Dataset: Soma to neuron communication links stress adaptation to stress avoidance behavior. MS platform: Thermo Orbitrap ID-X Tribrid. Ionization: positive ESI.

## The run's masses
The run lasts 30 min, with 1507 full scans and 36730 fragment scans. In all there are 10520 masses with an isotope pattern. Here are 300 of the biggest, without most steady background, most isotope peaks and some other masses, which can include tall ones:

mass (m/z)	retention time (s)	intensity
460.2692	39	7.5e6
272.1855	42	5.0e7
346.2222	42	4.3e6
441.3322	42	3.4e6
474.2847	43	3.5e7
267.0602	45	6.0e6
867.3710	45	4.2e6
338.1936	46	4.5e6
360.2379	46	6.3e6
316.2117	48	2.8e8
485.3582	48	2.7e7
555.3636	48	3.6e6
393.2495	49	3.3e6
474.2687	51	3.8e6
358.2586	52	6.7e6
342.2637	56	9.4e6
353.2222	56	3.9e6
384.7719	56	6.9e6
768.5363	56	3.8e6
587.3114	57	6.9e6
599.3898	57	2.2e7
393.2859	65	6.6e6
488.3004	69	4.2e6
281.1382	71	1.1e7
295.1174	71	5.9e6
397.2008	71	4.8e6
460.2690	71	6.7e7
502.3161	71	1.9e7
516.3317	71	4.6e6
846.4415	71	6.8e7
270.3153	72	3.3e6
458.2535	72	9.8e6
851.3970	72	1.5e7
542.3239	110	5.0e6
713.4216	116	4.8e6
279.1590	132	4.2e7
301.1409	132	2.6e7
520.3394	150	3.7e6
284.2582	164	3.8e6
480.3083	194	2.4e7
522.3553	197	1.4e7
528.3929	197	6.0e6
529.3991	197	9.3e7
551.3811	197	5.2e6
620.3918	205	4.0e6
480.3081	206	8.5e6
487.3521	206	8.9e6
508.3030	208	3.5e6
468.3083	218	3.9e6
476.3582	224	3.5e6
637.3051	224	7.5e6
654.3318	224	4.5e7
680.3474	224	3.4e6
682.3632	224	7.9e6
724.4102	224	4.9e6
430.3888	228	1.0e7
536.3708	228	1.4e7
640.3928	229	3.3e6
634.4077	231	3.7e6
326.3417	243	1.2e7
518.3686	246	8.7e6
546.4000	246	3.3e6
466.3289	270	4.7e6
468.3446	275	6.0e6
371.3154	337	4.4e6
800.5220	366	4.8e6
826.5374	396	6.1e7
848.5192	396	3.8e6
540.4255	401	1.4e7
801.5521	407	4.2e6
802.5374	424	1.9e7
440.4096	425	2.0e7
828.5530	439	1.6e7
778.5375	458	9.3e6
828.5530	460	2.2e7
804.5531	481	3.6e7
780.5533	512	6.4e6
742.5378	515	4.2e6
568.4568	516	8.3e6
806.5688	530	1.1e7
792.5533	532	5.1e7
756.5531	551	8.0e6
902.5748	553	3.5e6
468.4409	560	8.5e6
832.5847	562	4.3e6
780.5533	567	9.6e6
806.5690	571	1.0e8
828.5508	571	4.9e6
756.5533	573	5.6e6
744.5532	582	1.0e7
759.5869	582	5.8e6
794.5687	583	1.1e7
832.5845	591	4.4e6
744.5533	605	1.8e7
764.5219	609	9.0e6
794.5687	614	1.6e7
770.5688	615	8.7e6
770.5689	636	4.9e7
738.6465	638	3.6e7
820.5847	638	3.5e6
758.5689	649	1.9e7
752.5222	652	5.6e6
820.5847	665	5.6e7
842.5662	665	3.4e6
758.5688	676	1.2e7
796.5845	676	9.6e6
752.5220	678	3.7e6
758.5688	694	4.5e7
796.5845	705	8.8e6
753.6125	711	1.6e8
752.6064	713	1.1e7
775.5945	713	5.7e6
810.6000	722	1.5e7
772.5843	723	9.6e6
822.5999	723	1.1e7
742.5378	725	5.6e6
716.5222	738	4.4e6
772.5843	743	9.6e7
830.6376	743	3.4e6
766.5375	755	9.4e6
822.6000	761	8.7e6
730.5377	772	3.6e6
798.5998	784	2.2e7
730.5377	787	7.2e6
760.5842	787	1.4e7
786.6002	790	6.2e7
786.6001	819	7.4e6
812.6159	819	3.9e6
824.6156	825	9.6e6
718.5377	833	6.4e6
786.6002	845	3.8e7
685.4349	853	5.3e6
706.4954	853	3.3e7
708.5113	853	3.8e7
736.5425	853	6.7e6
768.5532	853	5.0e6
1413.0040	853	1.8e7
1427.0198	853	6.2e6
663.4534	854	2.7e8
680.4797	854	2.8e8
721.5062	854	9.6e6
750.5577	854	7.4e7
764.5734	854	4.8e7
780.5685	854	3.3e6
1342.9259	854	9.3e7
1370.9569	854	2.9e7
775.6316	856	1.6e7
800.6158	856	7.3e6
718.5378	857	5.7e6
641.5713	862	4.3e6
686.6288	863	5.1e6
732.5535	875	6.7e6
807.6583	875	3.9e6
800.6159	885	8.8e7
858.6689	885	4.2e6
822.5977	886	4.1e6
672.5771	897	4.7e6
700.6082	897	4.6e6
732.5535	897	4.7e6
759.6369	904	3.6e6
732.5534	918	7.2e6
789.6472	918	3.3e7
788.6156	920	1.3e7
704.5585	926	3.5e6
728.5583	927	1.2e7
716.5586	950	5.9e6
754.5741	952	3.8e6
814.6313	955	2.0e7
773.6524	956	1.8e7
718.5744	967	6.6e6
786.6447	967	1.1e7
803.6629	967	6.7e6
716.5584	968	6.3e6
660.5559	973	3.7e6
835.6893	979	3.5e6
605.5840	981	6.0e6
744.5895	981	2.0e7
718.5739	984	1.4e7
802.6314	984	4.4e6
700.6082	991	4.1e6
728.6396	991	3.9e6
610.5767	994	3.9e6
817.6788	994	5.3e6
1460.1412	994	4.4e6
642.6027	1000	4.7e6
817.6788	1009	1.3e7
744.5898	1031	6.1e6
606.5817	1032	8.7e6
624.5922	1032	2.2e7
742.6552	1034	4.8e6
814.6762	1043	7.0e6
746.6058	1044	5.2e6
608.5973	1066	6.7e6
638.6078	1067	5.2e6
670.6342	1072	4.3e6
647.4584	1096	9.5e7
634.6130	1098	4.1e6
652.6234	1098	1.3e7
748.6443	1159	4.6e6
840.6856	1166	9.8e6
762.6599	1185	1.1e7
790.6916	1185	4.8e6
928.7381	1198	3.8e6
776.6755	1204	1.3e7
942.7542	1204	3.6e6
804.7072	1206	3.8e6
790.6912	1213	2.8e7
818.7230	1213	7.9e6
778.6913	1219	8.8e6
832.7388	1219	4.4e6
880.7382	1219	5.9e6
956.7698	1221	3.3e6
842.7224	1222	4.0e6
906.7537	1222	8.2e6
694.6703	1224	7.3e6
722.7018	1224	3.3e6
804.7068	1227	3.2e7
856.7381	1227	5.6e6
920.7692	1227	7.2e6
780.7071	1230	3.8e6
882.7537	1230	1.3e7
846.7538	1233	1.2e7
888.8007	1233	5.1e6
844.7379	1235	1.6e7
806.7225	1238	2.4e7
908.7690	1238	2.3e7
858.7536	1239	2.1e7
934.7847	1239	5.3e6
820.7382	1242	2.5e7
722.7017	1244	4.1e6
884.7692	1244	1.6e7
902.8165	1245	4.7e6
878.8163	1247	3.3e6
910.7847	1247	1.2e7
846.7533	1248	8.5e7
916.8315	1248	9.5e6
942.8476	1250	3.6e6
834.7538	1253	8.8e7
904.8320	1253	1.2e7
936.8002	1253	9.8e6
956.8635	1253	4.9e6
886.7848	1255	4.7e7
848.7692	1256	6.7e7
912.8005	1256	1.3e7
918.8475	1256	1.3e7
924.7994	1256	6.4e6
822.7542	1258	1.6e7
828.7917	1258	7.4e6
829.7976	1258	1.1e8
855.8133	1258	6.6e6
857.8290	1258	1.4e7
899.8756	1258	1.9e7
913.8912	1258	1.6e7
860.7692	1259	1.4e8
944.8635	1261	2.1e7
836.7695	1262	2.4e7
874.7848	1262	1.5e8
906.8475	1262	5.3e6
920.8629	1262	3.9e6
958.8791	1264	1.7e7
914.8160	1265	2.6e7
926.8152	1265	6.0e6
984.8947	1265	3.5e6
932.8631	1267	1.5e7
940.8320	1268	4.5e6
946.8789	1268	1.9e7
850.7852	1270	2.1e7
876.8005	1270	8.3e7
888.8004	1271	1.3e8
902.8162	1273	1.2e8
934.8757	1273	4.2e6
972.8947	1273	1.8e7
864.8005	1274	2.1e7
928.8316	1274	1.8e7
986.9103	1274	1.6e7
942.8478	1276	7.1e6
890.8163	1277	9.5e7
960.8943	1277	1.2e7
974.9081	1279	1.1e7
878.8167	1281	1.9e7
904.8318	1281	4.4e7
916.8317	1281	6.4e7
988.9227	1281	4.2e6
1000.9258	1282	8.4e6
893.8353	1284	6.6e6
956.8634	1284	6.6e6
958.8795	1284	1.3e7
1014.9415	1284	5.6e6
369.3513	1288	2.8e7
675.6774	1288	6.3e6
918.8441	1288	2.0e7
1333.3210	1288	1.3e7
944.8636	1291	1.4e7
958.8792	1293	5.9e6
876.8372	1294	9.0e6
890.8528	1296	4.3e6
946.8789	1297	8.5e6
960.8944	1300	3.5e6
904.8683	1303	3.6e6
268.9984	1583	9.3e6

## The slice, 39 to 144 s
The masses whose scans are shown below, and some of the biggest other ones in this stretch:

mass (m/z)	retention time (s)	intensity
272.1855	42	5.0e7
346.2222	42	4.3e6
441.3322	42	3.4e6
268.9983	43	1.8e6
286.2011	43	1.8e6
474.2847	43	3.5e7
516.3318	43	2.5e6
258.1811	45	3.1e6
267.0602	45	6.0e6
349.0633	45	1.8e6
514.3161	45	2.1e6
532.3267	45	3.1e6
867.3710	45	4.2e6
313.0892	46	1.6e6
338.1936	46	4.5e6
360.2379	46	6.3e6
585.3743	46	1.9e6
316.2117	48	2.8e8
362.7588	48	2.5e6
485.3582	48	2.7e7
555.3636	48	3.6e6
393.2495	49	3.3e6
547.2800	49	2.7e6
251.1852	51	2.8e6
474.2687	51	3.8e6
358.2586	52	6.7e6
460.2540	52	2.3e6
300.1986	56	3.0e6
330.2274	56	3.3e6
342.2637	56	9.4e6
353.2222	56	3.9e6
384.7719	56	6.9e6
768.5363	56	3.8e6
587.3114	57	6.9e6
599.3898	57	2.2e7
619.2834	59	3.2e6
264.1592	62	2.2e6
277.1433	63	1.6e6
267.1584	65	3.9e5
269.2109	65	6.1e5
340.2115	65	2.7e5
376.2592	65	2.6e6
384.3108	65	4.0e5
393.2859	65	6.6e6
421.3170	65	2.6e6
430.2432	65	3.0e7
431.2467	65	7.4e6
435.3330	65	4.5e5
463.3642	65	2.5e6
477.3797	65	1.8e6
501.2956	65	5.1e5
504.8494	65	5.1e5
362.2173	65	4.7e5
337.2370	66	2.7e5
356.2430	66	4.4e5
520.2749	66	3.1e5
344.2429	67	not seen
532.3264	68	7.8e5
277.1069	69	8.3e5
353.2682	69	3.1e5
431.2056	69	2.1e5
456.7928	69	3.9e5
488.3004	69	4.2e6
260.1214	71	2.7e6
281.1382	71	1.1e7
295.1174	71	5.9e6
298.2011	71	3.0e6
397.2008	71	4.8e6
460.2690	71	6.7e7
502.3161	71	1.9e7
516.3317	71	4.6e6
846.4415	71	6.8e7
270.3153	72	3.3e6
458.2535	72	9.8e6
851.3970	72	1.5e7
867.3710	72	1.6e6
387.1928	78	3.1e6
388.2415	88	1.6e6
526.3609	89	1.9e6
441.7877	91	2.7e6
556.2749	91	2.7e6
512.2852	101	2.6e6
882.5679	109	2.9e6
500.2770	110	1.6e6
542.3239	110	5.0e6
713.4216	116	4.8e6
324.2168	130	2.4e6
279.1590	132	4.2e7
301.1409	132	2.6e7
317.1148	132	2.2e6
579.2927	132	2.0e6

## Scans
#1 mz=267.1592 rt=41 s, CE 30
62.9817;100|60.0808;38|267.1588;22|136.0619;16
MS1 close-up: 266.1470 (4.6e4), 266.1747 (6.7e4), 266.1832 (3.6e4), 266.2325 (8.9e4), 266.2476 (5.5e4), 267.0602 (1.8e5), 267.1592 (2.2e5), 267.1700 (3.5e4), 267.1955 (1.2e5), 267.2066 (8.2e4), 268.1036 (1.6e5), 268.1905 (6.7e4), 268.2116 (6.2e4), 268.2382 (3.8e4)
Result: Ion formula C15H23O4+; adduct and structure open. A better scan would help confirm this. The spectrum may be mixed.

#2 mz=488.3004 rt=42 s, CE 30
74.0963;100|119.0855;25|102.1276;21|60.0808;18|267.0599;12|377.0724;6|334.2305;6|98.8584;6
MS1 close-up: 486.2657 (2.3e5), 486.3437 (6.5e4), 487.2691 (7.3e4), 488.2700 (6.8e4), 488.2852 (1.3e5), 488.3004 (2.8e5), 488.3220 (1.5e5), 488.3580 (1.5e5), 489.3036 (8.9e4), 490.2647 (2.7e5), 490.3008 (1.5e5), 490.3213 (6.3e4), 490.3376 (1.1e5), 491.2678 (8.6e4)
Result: Tentative composition C28H42NO6+. A better scan would help confirm this. (p = 0.83) The spectrum may be mixed.
Peak assignments: 60.0808 = C3H10N+ | 74.0963 = C4H12N+ | 102.1276 = C6H16N+ | 119.0855 = C9H11+

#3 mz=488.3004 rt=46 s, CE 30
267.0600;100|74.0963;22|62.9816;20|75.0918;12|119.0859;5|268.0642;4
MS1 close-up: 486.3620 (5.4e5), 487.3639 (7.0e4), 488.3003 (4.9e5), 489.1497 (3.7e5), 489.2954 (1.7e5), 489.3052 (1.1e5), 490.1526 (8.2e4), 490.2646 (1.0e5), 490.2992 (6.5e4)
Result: Tentative composition C28H42NO6+. A better scan would help confirm this. Some main peaks are unassigned, so the spectrum may be mixed.

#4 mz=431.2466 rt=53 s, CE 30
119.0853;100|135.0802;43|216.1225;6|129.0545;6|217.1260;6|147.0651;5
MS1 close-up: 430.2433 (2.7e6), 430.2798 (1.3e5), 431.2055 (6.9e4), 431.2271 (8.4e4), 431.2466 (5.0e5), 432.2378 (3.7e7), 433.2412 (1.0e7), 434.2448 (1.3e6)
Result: Ion formula C21H36NO8+; adduct and structure open. The selected precursor is its M+1 isotope peak. (p = 0.96)

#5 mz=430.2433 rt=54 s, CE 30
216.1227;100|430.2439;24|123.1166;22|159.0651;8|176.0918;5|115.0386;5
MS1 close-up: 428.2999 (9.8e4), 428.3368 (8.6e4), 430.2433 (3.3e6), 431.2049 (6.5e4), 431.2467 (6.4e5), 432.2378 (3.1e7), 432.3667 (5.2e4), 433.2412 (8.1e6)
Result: Ion formula C21H36NO8+; adduct and structure open. (p = 0.99).
Peak assignments: 115.0386 = C5H7O3+ | 123.1166 = C9H15+ | 159.0651 = C7H11O4+ | 176.0918 = C7H14NO4+ | 216.1227 = C10H18NO4+ | 430.2439 = precursor

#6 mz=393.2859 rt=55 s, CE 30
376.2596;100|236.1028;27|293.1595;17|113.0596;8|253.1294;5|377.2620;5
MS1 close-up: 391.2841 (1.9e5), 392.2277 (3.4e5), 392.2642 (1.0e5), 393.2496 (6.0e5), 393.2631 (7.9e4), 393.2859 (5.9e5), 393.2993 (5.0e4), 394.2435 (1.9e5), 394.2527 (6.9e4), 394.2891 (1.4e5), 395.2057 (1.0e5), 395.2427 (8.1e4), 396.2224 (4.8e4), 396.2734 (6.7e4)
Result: Tentative composition C21H37N4O3+. (p = 0.55) The spectrum may be mixed.
Peak assignments: 113.0596 = C6H9O2+ | 236.1028 = C11H14N3O3+ (loss of C10H23N) | 253.1294 = C11H17N4O3+ (loss of C10H20) | 293.1595 = C14H21N4O3+ (loss of C7H16) | 376.2596 = C21H34N3O3+ (loss of NH3)

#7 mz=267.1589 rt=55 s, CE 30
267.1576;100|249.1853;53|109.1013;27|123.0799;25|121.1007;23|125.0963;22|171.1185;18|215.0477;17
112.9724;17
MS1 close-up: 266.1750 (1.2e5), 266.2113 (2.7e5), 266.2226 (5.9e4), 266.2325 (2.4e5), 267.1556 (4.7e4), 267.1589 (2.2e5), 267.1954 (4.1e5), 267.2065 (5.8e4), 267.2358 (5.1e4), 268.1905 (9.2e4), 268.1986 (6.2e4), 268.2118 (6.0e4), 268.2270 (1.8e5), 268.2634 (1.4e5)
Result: Ion formula C15H23O4+; adduct and structure open. A better scan would help confirm this. The spectrum may be mixed.

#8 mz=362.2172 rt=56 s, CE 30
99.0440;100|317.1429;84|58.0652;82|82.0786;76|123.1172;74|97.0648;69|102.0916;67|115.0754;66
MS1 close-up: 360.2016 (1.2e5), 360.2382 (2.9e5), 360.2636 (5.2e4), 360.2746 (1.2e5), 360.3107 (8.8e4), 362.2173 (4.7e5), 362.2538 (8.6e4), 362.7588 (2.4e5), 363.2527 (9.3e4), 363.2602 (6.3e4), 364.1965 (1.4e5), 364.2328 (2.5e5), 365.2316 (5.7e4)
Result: Ion formula C17H32NO7+; adduct and structure open. A better scan would help confirm this. (p = 0.95).
Peak assignments: 97.0648 = C6H9O+ | 99.0440 = C5H7O2+ | 115.0754 = C6H11O2+ | 123.1172 = C9H15+

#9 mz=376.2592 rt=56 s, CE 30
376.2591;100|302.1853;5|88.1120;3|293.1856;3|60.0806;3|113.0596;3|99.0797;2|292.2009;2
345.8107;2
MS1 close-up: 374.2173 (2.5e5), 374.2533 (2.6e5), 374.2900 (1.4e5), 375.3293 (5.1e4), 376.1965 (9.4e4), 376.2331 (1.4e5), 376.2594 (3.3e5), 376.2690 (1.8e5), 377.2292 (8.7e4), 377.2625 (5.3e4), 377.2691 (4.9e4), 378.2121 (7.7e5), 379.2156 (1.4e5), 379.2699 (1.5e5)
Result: Tentative composition C21H34N3O3+. Another ion of the same compound would help confirm this. (p = 0.88) The spectrum may be mixed.
Peak assignments: 60.0806 = C3H10N+ | 88.1120 = C5H14N+ | 99.0797 = C6H11O+ | 113.0596 = C6H9O2+ | 292.2009 = C16H26N3O2+ (loss of C5H8O) | 293.1856 = C16H25N2O3+ (loss of C5H9N) | 302.1853 = C17H24N3O2+ (loss of C4H10O) | 376.2591 = precursor

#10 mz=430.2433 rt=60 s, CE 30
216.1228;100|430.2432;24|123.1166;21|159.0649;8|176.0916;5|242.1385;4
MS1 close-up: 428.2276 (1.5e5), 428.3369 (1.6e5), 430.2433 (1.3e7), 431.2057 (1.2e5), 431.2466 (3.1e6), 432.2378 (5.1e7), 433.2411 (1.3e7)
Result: Ion formula C21H36NO8+; adduct and structure open. (p = 0.99). Class: Carboxylic acids and derivatives.
Peak assignments: 123.1166 = C9H15+ | 159.0649 = C7H11O4+ | 176.0916 = C7H14NO4+ | 216.1228 = C10H18NO4+ | 242.1385 = C12H20NO4+ (loss of C9H16O4) | 430.2432 = precursor

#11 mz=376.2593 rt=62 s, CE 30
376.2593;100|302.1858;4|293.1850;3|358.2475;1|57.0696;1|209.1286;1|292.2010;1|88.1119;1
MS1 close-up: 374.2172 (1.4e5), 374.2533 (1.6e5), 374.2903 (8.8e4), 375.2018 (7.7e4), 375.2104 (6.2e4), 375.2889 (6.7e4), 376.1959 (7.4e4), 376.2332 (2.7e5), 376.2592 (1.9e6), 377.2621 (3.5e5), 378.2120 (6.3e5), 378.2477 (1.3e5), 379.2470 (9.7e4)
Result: Ion formula C21H34N3O3+; adduct and structure open. (p = 0.93).
Peak assignments: 57.0696 = C4H9+ | 88.1119 = C5H14N+ | 209.1286 = C11H17N2O2+ (loss of C10H17NO) | 292.2010 = C16H26N3O2+ (loss of C5H8O) | 293.1850 = C16H25N2O3+ (loss of C5H9N) | 302.1858 = C17H24N3O2+ (loss of C4H10O) | 358.2475 = C21H32N3O2+ (loss of H2O) | 376.2593 = precursor

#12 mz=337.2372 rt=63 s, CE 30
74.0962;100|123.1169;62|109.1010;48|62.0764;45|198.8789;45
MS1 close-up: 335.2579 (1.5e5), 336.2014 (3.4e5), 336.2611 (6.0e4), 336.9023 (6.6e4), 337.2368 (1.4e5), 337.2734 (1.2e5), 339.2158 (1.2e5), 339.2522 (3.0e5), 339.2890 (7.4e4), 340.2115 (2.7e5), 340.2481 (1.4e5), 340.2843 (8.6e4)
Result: Tentative composition C20H33O4+. Some main peaks are unassigned, so the spectrum may be mixed. The spectrum may be mixed.

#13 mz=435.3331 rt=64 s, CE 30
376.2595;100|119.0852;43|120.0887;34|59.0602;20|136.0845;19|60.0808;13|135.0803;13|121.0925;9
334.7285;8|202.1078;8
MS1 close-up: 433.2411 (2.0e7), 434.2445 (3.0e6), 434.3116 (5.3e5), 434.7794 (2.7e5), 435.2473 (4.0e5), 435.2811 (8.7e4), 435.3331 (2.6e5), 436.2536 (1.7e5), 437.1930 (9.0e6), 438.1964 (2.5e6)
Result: Mass differences fit C3H9N to 376.2595. Fragments with one fitting formula: 135.0803 C9H11O+, 119.0852 C9H11+, 60.0808 C3H10N+, 59.0602 C2H7N2+. Ranked ion formulas (unconfirmed): C24H43N4O3+ 0.47. The spectrum may be mixed.

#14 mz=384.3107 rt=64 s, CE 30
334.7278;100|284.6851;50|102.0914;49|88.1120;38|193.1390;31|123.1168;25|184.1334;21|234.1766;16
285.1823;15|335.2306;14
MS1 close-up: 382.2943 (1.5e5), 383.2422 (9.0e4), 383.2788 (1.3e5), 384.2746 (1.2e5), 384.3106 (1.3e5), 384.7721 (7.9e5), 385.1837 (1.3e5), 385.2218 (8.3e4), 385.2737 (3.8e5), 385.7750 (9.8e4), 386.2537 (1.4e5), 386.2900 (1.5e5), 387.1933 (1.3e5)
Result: Tentative composition C22H42NO4+. A better scan would help confirm this. The spectrum may be mixed.

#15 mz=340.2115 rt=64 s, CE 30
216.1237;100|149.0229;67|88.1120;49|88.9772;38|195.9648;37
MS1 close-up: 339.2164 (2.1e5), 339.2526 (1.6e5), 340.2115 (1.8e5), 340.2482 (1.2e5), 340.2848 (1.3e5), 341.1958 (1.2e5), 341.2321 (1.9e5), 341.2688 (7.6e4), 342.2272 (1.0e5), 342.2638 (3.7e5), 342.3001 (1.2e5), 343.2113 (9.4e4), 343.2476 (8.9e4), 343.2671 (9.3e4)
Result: Tentative composition C18H30NO5+. The spectrum may be mixed.

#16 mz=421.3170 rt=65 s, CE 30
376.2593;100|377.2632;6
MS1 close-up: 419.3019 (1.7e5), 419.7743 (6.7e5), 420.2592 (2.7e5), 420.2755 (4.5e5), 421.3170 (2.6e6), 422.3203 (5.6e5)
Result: Tentative composition C23H41N4O3+. (p = 0.51).
Peak assignments: 376.2593 = C21H34N3O3+ (loss of C2H7N)

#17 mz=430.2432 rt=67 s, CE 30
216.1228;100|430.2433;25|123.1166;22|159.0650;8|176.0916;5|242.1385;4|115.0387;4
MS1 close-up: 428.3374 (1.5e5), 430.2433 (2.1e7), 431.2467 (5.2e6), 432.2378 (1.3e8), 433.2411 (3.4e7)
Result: Ion formula C21H36NO8+; adduct and structure open. (p = 0.99). Class: Carboxylic acids and derivatives.
Peak assignments: 115.0387 = C5H7O3+ | 123.1166 = C9H15+ | 159.0650 = C7H11O4+ | 176.0916 = C7H14NO4+ | 216.1228 = C10H18NO4+ | 242.1385 = C12H20NO4+ (loss of C9H16O4) | 430.2433 = precursor

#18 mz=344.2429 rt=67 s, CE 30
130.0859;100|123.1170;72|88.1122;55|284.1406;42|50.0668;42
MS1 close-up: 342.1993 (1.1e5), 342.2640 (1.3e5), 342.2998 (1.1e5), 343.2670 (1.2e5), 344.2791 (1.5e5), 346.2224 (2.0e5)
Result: Ion formula C18H34NO5+; adduct and structure open. (p = 0.96).
Peak assignments: 88.1122 = C5H14N+ | 123.1170 = C9H15+ | 130.0859 = C6H12NO2+

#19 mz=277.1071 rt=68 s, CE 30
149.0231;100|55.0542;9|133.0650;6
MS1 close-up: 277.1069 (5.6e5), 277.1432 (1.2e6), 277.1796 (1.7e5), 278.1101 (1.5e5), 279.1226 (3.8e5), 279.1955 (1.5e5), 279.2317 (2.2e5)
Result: Ion formula C15H17O5+; adduct and structure open. (p = 0.99). Class: Benzene and substituted derivatives.
Peak assignments: 55.0542 = C4H7+ | 133.0650 = C9H9O+ (loss of C6H8O4) | 149.0231 = C8H5O3+ (loss of C7H12O2)

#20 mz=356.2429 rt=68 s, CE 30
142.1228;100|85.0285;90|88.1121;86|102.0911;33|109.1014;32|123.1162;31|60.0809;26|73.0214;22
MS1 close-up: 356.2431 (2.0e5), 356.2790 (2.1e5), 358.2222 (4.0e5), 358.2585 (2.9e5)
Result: Tentative composition C19H34NO5+. (p = 0.79) The spectrum may be mixed.
Peak assignments: 60.0809 = C3H10N+ | 85.0285 = C4H5O2+ | 88.1121 = C5H14N+ | 102.0911 = C5H12NO+ | 109.1014 = C8H13+ | 123.1162 = C9H15+ | 142.1228 = C8H16NO+

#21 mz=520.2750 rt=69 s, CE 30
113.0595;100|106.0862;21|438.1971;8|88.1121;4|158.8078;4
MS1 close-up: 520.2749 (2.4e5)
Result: The ion is best explained as C24H42NO11+.
Peak assignments: 113.0595 = C6H9O2+ | 438.1971 = C18H32NO11+ (loss of C6H10)

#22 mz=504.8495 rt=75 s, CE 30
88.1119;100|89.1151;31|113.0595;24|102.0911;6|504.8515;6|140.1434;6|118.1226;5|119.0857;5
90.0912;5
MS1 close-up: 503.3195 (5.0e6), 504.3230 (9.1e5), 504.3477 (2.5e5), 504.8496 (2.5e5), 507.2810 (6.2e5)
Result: Fragments with one fitting formula: 140.1434 C9H18N+, 118.1226 C6H16NO+, 113.0595 C6H9O2+, 102.0911 C5H12NO+, 88.1119 C5H14N+. The spectrum may be mixed.

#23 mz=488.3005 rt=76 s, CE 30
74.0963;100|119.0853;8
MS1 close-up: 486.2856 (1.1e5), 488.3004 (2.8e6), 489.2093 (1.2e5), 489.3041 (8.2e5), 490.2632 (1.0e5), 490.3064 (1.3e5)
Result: Tentative composition C28H42NO6+. A better scan would help confirm this. (p = 0.79).
Peak assignments: 74.0963 = C4H12N+ | 119.0853 = C9H11+

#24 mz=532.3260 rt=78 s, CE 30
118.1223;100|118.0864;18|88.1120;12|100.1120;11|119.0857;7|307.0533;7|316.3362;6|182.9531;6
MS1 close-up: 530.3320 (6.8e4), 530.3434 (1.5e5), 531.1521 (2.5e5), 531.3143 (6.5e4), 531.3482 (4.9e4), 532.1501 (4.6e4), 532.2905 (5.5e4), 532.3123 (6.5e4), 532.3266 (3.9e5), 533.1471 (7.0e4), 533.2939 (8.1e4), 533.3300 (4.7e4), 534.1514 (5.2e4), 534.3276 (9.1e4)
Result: Tentative composition C28H47NNaO7+. Another ion of the same compound would help confirm this. (p = 0.55).
Peak assignments: 88.1120 = C5H14N+ | 100.1120 = C6H14N+ | 118.0864 = C5H12NO2+ | 118.1223 = C6H16NO+ | 119.0857 = C9H11+ | 182.9531 = C4NaO7+

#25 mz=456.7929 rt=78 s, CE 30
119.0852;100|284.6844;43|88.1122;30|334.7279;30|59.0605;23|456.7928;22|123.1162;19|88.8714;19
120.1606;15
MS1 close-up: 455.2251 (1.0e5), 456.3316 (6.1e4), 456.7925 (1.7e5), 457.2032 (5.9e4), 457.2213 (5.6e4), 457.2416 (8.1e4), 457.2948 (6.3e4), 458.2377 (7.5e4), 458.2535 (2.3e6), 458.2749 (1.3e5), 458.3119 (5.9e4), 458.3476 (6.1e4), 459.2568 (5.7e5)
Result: Fragments with one fitting formula: 123.1162 C9H15+, 119.0852 C9H11+, 88.1122 C5H14N+, 59.0605 C2H7N2+. The spectrum may be mixed.

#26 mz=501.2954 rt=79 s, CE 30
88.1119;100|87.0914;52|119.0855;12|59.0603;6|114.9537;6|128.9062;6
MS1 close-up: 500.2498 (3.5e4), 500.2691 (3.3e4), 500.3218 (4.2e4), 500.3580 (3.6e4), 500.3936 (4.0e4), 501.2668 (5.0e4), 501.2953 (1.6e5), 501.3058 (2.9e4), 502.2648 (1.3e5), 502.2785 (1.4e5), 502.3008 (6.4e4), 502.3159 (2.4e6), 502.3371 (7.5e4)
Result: Ranked ion formulas (unconfirmed): C28H41N2O6+ 0.72. If C28H41N2O6+: assigned product ions: 119.0855 C9H11+, 88.1119 C5H14N+, 87.0914 C4H11N2+, 59.0603 C2H7N2+.

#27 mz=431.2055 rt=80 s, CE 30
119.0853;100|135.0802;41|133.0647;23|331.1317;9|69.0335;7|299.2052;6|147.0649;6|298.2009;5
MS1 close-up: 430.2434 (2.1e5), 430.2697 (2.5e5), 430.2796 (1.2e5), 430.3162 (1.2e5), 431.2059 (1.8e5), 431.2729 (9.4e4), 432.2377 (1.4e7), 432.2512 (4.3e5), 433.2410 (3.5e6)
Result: Tentative composition C24H31O7+. (p = 0.58) The spectrum may be mixed.
Peak assignments: 69.0335 = C4H5O+ | 119.0853 = C9H11+ | 133.0647 = C9H9O+ | 135.0802 = C9H11O+ | 147.0649 = C6H11O4+ | 331.1317 = C22H19O3+

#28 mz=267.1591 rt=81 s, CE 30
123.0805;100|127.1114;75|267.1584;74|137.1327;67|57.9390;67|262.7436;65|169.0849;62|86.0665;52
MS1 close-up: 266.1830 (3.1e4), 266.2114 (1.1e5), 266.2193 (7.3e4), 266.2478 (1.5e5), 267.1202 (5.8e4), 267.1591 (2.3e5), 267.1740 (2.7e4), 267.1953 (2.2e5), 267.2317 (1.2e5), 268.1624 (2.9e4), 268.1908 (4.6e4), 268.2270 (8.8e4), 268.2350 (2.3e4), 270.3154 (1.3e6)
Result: Tentative composition C15H23O4+. (p = 0.90) The spectrum may be mixed.
Peak assignments: 123.0805 = C8H11O+ (loss of C7H12O3) | 127.1114 = C8H15O+ (loss of C7H8O3) | 137.1327 = C10H17+ (loss of C5H6O4) | 169.0849 = C9H13O3+ (loss of C6H10O) | 267.1584 = precursor

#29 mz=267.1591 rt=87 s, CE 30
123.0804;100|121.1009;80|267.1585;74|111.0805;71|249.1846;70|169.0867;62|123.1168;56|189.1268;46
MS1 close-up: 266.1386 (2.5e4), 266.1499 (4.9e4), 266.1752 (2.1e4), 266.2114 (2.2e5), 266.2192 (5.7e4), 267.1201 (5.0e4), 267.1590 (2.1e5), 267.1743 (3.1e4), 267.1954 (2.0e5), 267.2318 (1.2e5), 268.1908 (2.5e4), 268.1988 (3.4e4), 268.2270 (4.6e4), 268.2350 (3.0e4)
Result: Tentative composition C15H23O4+. (p = 0.79) The spectrum may be mixed.
Peak assignments: 111.0805 = C7H11O+ (loss of C8H12O3) | 121.1009 = C9H13+ (loss of C6H10O4) | 123.0804 = C8H11O+ (loss of C7H12O3) | 123.1168 = C9H15+ (loss of C6H8O4) | 189.1268 = C13H17O+ (loss of C2H6O3) | 267.1585 = precursor
Structure candidates for C15H22O4 [M+H]+, most likely first: CC(=O)C=CC12OC1(C)C(OC(C)=O)CCC2(C)C 10% | [2-ethyl-3-oxo-2-[(E)-3-oxohex-4-enyl]cyclopentyl] acetate, CC=CC(=O)CCC1(CC)C(=O)CCC1OC(C)=O 8% | 3,3,6,6,9,9-hexamethylcyclononane-1,2,4,5-tetrone, CC1(C)CCC(C)(C)C(=O)C(=O)C(C)(C)C(=O)C1=O 7% | something else 75%

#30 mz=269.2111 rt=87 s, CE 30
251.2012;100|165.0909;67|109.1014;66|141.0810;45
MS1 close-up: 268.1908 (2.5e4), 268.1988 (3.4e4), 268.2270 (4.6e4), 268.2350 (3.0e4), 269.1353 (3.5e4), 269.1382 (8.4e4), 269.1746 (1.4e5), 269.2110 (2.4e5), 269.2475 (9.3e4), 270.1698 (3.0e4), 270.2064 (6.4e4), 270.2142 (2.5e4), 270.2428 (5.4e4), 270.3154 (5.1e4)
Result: Ion formula C16H29O3+; adduct and structure open. The spectrum may be mixed.

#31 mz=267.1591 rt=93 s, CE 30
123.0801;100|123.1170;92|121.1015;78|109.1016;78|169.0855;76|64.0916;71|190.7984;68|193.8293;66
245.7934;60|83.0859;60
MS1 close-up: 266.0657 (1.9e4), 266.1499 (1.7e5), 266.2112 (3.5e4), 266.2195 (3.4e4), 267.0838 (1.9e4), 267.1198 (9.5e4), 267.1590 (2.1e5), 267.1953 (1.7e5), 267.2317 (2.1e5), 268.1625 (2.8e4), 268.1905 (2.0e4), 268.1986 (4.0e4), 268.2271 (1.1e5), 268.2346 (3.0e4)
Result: Ion formula C15H23O4+; adduct and structure open. (p = 0.92).
Peak assignments: 83.0859 = C6H11+ (loss of C9H12O4) | 109.1016 = C8H13+ (loss of C7H10O4) | 121.1015 = C9H13+ (loss of C6H10O4) | 123.0801 = C8H11O+ (loss of C7H12O3) | 123.1170 = C9H15+ (loss of C6H8O4) | 169.0855 = C9H13O3+ (loss of C6H10O)

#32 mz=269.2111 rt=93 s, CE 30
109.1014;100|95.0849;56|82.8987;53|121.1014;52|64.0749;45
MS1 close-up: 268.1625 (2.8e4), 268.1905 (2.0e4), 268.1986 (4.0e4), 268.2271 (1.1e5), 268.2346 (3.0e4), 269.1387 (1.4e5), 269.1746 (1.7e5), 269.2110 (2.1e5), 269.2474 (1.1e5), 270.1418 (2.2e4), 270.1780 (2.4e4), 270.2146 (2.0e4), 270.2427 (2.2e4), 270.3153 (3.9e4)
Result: Tentative composition C16H29O3+. (p = 0.73) The spectrum may be mixed.
Peak assignments: 95.0849 = C7H11+ (loss of C9H18O3) | 109.1014 = C8H13+ (loss of C8H16O3) | 121.1014 = C9H13+ (loss of C7H16O3)
Structure candidates for C16H28O3 [M+H]+, most likely first: CC1CCC(C(O)(C(=O)O)C2CCCCC2)CC1C 16% | CC1CCC(C(O)(C(=O)O)C2CCCCC2)C(C)C1 6% | CC1C(O)CCC2(O)CC3(O)CC(C)(C)CC3C12C 5% | something else 73%

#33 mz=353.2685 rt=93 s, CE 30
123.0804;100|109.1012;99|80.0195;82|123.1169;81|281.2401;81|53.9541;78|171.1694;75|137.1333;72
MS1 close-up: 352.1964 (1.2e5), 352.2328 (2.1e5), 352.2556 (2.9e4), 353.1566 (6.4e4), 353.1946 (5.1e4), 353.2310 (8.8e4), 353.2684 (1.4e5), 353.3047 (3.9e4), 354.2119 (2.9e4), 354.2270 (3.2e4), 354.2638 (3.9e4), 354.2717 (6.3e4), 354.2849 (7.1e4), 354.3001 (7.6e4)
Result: Tentative composition C21H37O4+. A better scan would help confirm this. The spectrum may be mixed.

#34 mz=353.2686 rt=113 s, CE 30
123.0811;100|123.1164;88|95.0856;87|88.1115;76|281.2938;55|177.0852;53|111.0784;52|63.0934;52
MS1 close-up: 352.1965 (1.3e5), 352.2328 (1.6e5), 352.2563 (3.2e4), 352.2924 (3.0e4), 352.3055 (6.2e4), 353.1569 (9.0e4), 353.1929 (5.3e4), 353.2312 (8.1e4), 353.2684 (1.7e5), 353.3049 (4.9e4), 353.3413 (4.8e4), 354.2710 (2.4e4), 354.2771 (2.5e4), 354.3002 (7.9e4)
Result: Tentative composition C21H37O4+. A better scan would help confirm this. Some main peaks are unassigned, so the spectrum may be mixed. The spectrum may be mixed.

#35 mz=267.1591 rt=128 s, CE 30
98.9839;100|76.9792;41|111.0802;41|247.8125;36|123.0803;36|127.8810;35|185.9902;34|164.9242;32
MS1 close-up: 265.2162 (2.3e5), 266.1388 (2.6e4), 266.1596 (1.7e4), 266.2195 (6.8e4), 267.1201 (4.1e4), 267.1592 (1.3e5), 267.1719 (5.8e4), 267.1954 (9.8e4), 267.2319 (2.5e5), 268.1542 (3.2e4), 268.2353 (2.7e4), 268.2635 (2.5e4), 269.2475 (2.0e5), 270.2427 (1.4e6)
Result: Ion formula C15H23O4+; adduct and structure open. A better scan would help confirm this. Some main peaks are unassigned, so the spectrum may be mixed. The spectrum may be mixed.

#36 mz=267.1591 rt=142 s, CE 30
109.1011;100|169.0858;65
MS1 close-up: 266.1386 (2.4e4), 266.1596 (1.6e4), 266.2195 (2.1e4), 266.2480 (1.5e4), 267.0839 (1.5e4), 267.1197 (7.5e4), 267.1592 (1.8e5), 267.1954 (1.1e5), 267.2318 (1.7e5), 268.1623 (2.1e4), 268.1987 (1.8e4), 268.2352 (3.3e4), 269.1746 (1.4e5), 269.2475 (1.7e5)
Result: Ion formula C15H23O4+; adduct and structure open. A better scan would help confirm this. (p = 0.94) The spectrum may be mixed.
Peak assignments: 109.1011 = C8H13+ (loss of C7H10O4) | 169.0858 = C9H13O3+ (loss of C6H10O)

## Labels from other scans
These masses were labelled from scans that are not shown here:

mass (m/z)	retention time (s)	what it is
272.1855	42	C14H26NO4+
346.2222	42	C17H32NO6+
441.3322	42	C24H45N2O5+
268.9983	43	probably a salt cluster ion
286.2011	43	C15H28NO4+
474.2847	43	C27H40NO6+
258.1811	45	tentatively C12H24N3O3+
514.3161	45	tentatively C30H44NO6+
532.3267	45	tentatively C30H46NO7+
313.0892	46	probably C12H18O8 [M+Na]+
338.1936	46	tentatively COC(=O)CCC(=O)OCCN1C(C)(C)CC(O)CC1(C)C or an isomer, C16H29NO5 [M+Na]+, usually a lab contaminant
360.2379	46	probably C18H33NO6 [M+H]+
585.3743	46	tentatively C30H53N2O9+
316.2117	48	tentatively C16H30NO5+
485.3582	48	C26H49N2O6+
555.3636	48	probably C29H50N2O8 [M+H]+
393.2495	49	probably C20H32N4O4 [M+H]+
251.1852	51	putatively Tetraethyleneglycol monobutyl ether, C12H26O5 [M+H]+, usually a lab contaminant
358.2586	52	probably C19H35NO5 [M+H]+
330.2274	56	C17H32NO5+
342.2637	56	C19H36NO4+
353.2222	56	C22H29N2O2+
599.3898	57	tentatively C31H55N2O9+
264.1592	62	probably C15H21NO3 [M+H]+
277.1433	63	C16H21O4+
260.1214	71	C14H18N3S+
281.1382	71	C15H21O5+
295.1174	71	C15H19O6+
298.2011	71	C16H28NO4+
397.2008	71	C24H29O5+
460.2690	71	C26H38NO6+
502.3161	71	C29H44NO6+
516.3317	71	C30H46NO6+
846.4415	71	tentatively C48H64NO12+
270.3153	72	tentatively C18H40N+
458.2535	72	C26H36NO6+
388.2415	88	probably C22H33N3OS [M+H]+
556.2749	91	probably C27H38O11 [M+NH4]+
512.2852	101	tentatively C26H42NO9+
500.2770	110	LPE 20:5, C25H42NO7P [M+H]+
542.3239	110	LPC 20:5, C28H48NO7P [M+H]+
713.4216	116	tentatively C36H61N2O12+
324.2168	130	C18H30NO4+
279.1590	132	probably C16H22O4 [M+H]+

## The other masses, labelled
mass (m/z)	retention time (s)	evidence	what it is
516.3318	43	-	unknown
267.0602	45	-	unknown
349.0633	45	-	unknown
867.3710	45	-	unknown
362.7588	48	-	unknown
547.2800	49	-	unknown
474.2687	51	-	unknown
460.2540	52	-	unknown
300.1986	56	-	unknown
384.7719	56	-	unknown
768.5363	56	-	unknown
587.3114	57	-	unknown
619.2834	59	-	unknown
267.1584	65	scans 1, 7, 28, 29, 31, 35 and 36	probably C15H23O4+ (the spectrum may be mixed)
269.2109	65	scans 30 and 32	probably C16H29O3+ (the spectrum may be mixed)
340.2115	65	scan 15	tentatively C18H30NO5+ (the spectrum may be mixed)
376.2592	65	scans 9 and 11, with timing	C21H34N3O3+, probably an in-source fragment of the molecule that gives 421.3170 (tentatively C23H41N4O3+)
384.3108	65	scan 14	tentatively C22H42NO4+ (the spectrum may be mixed)
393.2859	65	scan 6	tentatively C21H37N4O3+ (the spectrum may be mixed)
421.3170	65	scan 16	tentatively C23H41N4O3+
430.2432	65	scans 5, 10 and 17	C21H36NO8+
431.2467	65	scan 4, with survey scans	probably an isotope peak of 430.2432
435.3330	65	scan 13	unknown
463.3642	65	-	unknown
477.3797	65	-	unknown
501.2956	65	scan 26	unknown
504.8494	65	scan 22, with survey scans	probably an isotope peak of 504.3476
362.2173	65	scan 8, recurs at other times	probably C17H32NO7+ (perhaps background, or a peak's tail)
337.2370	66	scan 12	tentatively C20H33O4+ (the spectrum may be mixed)
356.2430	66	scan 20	tentatively C19H34NO5+ (the spectrum may be mixed)
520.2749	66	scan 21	C24H42NO11+
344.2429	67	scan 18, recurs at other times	C18H34NO5+ (not in the survey scan, so doubtful) (perhaps background, or a peak's tail)
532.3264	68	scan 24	tentatively C28H47NNaO7+
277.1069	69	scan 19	C15H17O5+
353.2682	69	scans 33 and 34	tentatively C21H37O4+ (the spectrum may be mixed)
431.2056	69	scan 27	tentatively C24H31O7+ (the spectrum may be mixed)
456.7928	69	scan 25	unknown
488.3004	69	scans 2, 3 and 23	tentatively C28H42NO6+ (the spectrum may be mixed)
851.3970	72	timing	probably [M+Na]+ of the molecule that gives 846.4415 (tentatively C48H60O12)
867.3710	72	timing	probably [M+K]+ of the molecule that gives 846.4415 (tentatively C48H60O12)
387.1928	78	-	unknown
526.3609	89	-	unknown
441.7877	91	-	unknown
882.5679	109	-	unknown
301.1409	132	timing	probably [M+Na]+ of the molecule that gives 279.1590 (C16H22O4)
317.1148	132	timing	probably [M+K]+ of the molecule that gives 279.1590 (C16H22O4)
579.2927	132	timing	probably [2M+Na]+ of the molecule that gives 279.1590 (C16H22O4)

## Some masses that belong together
- At 71 s, 3 masses probably come from one molecule, C48H60O12: 846.4415 [M+NH4]+, 851.3970 [M+Na]+ and 867.3710 [M+K]+.
- At 132 s, 4 masses probably come from one molecule, C16H22O4: 279.1590 [M+H]+, 301.1409 [M+Na]+, 317.1148 [M+K]+ and 579.2927 [2M+Na]+.